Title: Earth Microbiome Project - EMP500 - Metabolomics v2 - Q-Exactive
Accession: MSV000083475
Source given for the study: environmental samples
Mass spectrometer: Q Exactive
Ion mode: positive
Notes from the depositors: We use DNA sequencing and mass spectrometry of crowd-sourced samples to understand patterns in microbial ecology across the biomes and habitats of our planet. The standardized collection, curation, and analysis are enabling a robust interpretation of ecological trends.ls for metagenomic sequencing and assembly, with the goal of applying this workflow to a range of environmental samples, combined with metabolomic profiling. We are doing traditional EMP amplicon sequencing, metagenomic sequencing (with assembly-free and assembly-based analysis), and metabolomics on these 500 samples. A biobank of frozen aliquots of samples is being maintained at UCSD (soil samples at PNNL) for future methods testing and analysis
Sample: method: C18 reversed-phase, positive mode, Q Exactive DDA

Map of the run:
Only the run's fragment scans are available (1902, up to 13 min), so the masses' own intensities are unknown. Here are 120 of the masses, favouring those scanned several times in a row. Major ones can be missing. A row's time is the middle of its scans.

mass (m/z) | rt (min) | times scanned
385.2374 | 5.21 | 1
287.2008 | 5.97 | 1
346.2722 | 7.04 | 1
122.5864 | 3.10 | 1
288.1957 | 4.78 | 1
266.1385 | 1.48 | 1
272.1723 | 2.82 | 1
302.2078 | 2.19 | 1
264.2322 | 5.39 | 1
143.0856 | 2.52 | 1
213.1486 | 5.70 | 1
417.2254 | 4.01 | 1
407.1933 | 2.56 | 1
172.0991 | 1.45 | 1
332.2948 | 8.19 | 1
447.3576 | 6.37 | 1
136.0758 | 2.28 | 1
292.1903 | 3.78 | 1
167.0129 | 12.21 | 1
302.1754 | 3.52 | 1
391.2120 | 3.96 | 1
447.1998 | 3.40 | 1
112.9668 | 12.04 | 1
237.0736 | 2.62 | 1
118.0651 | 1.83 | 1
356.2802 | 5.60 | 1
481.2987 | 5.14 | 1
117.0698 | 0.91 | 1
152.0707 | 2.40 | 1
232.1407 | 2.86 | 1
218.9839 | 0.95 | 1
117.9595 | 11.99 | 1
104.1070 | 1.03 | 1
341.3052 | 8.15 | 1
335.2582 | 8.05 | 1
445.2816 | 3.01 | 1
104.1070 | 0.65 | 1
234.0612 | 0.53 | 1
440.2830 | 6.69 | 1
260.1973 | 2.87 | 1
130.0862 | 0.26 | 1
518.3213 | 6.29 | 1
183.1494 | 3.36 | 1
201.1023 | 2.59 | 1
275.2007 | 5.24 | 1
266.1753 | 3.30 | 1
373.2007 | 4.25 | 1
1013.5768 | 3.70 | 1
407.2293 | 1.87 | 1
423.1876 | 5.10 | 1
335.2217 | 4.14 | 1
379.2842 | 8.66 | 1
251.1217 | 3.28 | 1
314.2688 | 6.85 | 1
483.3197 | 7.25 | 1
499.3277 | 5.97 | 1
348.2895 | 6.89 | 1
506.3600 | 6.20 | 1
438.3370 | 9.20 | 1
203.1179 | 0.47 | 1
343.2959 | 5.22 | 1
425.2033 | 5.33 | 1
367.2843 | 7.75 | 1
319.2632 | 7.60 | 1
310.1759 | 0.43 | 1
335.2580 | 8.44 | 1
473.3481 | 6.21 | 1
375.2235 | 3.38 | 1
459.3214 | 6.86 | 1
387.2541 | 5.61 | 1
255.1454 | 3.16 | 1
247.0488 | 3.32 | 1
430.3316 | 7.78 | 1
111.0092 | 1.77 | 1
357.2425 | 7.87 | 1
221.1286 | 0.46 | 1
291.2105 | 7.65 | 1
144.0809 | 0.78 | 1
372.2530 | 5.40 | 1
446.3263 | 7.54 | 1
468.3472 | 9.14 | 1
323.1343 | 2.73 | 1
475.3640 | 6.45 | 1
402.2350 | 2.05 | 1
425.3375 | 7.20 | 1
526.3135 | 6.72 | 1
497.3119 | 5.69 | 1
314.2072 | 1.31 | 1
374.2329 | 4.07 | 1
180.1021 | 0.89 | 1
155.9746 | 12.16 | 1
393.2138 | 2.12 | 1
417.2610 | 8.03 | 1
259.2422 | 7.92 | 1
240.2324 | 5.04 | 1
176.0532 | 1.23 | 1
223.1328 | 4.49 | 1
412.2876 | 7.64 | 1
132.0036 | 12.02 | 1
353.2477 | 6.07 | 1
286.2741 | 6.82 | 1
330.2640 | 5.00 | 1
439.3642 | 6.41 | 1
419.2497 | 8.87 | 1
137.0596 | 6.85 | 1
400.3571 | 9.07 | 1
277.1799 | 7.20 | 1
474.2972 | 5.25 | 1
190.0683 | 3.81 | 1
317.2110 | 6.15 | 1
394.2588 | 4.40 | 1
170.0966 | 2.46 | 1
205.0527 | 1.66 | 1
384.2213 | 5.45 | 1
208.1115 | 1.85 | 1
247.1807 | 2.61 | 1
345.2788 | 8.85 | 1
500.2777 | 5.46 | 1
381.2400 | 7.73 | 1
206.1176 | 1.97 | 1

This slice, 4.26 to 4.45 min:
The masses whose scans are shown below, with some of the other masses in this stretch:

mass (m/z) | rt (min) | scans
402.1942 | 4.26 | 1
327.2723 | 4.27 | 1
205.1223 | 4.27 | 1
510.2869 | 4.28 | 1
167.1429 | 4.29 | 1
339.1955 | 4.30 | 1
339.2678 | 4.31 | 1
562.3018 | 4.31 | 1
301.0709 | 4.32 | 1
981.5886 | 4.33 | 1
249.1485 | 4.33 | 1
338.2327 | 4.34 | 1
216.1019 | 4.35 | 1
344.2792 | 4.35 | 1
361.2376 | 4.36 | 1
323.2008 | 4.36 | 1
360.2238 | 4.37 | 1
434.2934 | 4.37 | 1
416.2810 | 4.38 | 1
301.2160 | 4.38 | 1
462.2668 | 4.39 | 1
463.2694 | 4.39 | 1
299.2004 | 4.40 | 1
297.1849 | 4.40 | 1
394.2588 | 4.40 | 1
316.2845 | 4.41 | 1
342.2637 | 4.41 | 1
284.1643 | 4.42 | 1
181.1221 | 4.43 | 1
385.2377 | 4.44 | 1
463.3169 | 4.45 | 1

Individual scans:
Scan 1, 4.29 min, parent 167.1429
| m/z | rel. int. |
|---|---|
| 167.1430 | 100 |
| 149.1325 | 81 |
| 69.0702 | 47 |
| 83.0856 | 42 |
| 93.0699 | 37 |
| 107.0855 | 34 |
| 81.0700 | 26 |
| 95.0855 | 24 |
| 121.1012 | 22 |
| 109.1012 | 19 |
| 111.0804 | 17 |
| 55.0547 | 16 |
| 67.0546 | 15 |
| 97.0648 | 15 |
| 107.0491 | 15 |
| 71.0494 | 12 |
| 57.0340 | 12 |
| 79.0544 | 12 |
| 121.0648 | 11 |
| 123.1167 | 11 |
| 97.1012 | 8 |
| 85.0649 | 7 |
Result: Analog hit: 12-Hydroxy lauric acid | O=C(O)CCCCCCCCCCCO | [M+H-2H2O]+ | delta -14.0157 | -CH2. Ion formula C11H19O+. The scaffold is a hypothesis.

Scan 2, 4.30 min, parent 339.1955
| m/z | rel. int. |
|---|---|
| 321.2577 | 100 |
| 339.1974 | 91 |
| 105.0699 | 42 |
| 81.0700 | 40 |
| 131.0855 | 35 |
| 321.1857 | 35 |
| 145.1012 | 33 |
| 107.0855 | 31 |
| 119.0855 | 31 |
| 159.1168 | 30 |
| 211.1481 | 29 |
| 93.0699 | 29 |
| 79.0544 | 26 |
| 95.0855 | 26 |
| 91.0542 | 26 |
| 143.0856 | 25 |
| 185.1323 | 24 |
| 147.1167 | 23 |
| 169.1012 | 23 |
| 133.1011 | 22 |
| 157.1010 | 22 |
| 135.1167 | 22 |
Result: The ion is C22H27O3+. This scan alone may not settle the call. Confidence 0.96.

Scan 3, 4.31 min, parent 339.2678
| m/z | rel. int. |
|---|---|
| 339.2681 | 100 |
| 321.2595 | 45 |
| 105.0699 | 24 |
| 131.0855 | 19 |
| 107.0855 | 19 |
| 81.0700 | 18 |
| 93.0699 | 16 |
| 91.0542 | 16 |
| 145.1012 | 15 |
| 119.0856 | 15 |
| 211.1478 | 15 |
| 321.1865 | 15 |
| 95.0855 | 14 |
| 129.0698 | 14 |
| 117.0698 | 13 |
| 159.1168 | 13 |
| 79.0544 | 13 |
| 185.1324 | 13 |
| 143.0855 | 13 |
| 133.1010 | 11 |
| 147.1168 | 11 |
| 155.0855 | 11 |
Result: Ion formula probably C24H35O+. This scan alone may not settle the call. Confidence 0.77.

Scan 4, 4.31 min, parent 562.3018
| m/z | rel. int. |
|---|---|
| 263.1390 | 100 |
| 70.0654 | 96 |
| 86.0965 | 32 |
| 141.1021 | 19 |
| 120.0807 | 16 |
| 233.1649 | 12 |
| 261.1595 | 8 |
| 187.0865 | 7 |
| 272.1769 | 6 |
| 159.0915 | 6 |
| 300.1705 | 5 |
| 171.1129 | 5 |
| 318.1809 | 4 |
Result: Tentatively CC(C)CC(N)C(=O)NC(Cc1c[nH]c2ccccc12)C(=O)N1CCCC1C(=O)NC(Cc1ccccc1)C(=O)O or a related isomer (C31H39N5O5, [M+H]+). Confidence 0.51.
Chance of each structure for C31H39N5O5 [M+H]+: CC(C)CC(N)C(=O)NC(Cc1c[nH]c2ccccc12)C(=O)N1CCCC1C(=O)NC(Cc1ccccc1)C(=O)O (0.28) | CCC(C)C(N)C(=O)NC(Cc1c[nH]c2ccccc12)C(=O)N1CCCC1C(=O)NC(Cc1ccccc1)C(=O)O (in silico) (0.04) | something else (0.68)

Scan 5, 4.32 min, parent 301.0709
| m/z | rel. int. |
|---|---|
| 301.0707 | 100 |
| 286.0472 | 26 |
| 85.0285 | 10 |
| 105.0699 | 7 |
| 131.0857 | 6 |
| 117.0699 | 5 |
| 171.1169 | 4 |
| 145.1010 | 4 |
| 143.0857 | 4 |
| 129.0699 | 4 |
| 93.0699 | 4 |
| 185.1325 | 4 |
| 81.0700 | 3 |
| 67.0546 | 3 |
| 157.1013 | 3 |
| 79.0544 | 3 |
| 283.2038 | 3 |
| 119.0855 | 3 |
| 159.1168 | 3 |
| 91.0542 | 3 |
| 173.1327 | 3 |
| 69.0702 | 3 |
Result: Peaks explained: 117.0699 C9H9+, 105.0699 C8H9+, 85.0285 C4H5O2+. Ion formula probably C16H13O6+. Confidence 0.84.

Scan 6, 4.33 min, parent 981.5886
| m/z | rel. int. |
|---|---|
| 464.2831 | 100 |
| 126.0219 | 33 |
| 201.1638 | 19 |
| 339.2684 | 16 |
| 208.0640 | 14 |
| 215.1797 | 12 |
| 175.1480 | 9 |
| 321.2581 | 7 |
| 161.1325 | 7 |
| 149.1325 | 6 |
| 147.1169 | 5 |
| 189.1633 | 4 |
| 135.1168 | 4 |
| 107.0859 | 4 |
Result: Low-mass fragments fit 161.1325 C12H17+, 149.1325 C11H17+.

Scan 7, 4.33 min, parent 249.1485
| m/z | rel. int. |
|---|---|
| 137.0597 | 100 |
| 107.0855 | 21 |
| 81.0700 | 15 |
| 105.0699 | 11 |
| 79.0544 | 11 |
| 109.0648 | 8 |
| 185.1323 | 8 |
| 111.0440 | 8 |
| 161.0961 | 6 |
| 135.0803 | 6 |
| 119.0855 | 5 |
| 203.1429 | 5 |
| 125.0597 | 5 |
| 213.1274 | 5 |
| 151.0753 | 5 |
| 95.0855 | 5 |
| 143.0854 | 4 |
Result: Peaks explained: 137.0597 C8H9O2+, 107.0855 C8H11+. Likely formula C15H20O3 ([M+H]+, ion C15H21O3+). Confidence 0.79.

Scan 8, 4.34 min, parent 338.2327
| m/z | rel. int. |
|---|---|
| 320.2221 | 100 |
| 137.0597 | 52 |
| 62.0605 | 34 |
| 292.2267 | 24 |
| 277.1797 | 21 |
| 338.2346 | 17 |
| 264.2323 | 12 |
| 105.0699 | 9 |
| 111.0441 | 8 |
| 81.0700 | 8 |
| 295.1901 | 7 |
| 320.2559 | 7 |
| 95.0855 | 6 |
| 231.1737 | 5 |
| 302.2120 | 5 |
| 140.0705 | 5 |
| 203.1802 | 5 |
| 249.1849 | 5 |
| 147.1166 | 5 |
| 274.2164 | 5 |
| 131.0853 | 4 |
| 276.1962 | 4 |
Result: Likely formula C19H31NO4 ([M+H]+, ion C19H32NO4+). Confidence 0.75.

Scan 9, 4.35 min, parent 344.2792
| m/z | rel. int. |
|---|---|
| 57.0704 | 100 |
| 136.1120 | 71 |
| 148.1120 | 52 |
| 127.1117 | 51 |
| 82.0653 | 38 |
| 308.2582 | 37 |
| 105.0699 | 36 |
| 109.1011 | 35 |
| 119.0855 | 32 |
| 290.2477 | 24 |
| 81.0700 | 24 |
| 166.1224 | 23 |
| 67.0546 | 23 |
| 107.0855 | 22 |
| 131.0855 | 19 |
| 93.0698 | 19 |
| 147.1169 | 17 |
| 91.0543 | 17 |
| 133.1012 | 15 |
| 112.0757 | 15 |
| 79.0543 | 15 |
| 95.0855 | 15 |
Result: The ion is C19H38NO4+. This scan alone may not settle the call. Confidence 0.96.

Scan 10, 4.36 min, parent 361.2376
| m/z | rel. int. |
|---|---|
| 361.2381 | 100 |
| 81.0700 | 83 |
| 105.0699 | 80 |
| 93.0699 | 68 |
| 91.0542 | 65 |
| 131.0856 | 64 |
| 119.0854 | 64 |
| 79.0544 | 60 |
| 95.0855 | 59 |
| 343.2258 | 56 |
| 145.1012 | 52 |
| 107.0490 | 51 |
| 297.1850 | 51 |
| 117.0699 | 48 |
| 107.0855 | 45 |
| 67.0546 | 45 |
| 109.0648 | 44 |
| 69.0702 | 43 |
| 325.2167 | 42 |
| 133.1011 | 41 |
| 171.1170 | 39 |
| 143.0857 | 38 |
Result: Assigned product ions: 131.0856 C10H11+, 119.0854 C9H11+, 105.0699 C8H9+, 93.0699 C7H9+, 91.0542 C7H7+, 81.0700 C6H9+. The ion is C22H33O4+. Confidence 1.00.

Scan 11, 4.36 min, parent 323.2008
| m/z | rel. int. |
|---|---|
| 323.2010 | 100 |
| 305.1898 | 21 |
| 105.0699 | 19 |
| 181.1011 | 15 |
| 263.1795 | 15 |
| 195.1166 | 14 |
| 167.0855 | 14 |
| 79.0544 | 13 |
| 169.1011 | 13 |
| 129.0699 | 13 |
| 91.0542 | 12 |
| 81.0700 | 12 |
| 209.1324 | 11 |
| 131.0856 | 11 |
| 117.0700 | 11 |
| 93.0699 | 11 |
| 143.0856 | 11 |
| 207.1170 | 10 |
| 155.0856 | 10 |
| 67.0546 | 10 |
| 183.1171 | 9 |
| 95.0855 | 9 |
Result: Losses from the precursor: H2O to 305.1898, C2H4O2 to 263.1795. Low-mass fragments fit 169.1011 C13H13+, 129.0699 C10H9+, 105.0699 C8H9+, 91.0542 C7H7+, 79.0544 C6H7+. Possible markers: 91.0542 (benzyl or tropylium).

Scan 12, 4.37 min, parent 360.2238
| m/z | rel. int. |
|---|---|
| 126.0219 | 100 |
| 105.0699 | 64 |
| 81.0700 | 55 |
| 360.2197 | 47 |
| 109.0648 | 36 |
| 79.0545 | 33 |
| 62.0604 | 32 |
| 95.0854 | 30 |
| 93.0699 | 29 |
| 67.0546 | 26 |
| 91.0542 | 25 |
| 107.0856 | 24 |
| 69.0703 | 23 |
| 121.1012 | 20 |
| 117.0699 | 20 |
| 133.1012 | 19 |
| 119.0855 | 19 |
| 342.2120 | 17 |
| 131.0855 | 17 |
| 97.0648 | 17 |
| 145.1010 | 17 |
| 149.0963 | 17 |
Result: Low-mass fragments fit 109.0648 C7H9O+, 105.0699 C8H9+, 81.0700 C6H9+, 79.0545 C6H7+, 62.0604 C2H8NO+.

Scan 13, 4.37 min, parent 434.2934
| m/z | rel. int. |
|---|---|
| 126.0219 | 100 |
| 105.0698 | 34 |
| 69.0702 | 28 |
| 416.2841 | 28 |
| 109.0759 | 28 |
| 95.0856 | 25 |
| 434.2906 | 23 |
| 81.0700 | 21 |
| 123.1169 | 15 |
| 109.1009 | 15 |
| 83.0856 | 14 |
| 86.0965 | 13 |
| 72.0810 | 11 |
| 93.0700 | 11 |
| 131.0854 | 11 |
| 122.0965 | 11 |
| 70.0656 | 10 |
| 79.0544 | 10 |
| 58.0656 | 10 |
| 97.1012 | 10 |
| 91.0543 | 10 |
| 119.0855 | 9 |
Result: Ion formula probably C22H44NO5S+. This scan alone may not settle the call. Confidence 0.78.

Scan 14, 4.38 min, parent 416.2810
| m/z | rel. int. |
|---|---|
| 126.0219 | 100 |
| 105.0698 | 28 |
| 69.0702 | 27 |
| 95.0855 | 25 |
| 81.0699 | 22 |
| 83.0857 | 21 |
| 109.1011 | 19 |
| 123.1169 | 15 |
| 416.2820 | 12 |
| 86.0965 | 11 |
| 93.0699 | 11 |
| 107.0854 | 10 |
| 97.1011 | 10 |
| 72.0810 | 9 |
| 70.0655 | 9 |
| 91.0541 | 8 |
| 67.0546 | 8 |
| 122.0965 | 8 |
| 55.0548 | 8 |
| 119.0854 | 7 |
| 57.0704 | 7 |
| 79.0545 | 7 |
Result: Peaks explained: 126.0219 C2H8NO3S+, 105.0698 C8H9+. The ion is C22H42NO4S+. Confidence 0.99.

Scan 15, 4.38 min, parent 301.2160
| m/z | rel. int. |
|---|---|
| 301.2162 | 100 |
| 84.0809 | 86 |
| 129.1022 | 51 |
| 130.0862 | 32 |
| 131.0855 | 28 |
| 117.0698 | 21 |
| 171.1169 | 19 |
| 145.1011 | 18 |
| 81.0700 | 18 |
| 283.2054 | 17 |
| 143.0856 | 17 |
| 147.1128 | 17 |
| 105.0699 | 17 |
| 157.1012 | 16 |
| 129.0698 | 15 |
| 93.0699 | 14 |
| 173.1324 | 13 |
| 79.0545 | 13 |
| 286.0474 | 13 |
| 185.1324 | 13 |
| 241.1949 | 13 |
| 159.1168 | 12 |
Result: Losses from the precursor: H2O to 283.2054, C2H4O2 to 241.1949. Low-mass fragments fit 171.1169 C13H15+, 145.1011 C11H13+, 131.0855 C10H11+, 117.0698 C9H9+, 84.0809 C5H10N+. Possible markers: 84.0809 (lysine or pipecolate immonium).

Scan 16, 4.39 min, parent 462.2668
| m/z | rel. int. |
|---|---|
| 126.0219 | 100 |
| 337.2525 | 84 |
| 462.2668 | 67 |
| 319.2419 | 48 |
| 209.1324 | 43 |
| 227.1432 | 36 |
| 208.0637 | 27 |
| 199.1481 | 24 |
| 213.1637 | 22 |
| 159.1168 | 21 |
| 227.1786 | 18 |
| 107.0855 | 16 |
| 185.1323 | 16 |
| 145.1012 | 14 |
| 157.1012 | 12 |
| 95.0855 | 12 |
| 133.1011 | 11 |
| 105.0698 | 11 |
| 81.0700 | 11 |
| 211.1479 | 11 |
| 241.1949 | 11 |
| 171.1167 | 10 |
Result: Assigned product ions: 337.2525 C24H33O+, 126.0219 C2H8NO3S+. Ion formula probably C26H40NO4S+. Confidence 0.64.

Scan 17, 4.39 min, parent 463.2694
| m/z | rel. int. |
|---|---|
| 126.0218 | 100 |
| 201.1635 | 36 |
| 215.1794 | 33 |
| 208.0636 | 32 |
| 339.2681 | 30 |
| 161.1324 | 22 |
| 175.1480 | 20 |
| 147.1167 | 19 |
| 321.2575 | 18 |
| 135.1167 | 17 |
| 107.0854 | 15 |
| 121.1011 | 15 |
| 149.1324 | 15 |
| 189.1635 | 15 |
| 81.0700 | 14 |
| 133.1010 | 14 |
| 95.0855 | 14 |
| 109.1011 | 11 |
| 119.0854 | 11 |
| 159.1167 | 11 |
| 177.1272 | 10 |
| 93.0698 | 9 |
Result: Low-mass fragments fit 161.1324 C12H17+, 147.1167 C11H15+, 135.1167 C10H15+, 121.1011 C9H13+, 107.0854 C8H11+.

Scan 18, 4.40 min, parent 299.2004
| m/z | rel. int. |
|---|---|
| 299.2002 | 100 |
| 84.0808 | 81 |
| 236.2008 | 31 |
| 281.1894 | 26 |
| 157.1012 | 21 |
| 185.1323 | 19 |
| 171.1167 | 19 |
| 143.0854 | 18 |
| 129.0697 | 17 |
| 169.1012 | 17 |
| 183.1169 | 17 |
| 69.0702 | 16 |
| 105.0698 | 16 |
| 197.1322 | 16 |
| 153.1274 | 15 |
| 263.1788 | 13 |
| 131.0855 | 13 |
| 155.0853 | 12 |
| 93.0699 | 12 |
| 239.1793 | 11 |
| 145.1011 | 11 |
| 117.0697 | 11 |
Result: Losses from the precursor: H2O to 281.1894, 2 H2O to 263.1788, C2H4O2 to 239.1793. Low-mass fragments fit 171.1167 C13H15+, 157.1012 C12H13+, 143.0854 C11H11+, 129.0697 C10H9+, 84.0808 C5H10N+. Possible markers: 84.0808 (lysine or pipecolate immonium).

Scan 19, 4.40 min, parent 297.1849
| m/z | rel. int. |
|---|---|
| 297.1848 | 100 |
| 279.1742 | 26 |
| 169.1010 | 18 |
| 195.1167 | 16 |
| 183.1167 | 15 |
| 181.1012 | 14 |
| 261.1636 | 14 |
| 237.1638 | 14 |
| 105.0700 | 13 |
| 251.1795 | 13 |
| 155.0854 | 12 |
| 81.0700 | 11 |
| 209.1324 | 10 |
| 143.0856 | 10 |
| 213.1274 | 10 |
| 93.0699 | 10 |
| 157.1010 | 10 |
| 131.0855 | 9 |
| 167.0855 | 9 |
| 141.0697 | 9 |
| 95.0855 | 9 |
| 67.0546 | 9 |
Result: Fragments: 279.1742 C20H23O+, 169.1010 C13H13+. The ion is C20H25O2+. Confidence 1.00.

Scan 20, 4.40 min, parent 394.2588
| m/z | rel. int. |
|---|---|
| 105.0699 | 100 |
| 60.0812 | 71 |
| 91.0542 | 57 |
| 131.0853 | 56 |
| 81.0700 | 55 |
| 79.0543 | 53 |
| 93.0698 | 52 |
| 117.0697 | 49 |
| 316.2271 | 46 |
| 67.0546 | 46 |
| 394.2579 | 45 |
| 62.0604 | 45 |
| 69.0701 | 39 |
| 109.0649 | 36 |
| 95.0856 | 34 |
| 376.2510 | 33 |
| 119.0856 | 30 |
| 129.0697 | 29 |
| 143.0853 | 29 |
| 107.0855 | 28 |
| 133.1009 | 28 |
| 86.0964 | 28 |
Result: The ion is C22H36NO5+. Confidence 0.99.

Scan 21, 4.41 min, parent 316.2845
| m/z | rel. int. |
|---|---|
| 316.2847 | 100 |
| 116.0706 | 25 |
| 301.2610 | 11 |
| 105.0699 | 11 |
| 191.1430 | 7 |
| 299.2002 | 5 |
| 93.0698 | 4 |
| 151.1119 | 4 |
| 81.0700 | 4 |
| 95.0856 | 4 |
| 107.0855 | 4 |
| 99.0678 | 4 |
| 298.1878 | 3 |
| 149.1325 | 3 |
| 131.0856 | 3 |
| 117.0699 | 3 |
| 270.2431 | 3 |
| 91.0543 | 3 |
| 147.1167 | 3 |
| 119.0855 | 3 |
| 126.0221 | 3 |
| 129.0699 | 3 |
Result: Ion formula probably C18H38NO3+. Confidence 0.84.

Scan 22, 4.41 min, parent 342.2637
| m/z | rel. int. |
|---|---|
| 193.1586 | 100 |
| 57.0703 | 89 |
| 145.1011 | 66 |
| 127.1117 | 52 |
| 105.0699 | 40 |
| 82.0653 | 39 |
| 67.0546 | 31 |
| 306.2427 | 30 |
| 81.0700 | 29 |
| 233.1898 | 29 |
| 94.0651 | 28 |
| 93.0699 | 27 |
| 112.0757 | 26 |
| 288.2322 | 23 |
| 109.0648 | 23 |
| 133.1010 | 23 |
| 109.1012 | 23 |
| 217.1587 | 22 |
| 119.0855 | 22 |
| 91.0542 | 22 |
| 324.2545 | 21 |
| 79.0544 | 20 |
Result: Fragment formulas: 193.1586 C13H21O+, 145.1011 C11H13+, 127.1117 C8H15O+, 105.0699 C8H9+, 82.0653 C5H8N+, 57.0703 C4H9+. The ion is C19H36NO4+. Confidence 0.99.

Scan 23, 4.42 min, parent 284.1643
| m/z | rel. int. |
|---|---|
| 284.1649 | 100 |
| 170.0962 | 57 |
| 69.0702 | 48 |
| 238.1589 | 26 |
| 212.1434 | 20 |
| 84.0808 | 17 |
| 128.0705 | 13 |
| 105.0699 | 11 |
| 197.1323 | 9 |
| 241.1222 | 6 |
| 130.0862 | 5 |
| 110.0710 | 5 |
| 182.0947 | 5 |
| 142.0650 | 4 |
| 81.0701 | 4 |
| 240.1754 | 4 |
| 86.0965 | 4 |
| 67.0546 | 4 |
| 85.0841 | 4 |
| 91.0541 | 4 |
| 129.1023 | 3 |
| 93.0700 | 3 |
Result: Assigned ions: 238.1589 C17H20N+, 170.0962 C12H12N+, 69.0702 C5H9+. The ion is C18H22NO2+. Confidence 0.91.

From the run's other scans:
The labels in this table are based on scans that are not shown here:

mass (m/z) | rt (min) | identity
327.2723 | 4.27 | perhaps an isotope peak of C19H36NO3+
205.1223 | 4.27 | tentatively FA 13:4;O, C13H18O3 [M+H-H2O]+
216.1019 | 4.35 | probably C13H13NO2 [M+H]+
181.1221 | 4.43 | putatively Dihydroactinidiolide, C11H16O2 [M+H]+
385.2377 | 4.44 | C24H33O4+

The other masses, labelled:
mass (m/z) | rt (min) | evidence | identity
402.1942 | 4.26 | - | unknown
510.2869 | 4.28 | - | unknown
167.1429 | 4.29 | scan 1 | C11H19O+
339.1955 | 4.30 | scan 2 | probably C22H27O3+
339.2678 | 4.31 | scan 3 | tentatively C24H35O+
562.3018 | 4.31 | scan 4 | tentatively CC(C)CC(N)C(=O)NC(Cc1c[nH]c2ccccc12)C(=O)N1CCCC1C(=O)NC(Cc1ccccc1)C(=O)O or an isomer, C31H39N5O5 [M+H]+
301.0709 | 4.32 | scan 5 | tentatively C16H13O6+
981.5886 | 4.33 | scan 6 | unknown
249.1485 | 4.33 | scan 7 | probably C15H20O3 [M+H]+
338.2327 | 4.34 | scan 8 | probably C19H31NO4 [M+H]+
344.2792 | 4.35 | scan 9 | probably C19H38NO4+
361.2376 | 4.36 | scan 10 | C22H33O4+
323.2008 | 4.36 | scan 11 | unknown
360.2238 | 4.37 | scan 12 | unknown
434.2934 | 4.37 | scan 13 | tentatively C22H44NO5S+
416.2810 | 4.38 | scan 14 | C22H42NO4S+
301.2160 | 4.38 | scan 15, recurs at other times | unknown (perhaps background, or a peak's tail)
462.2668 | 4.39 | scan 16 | tentatively C26H40NO4S+
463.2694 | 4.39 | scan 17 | unknown
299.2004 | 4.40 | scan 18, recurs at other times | unknown (perhaps background, or a peak's tail)
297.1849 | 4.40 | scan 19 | C20H25O2+
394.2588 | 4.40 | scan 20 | C22H36NO5+
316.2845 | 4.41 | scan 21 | tentatively C18H38NO3+
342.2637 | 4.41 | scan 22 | C19H36NO4+
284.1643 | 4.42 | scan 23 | C18H22NO2+
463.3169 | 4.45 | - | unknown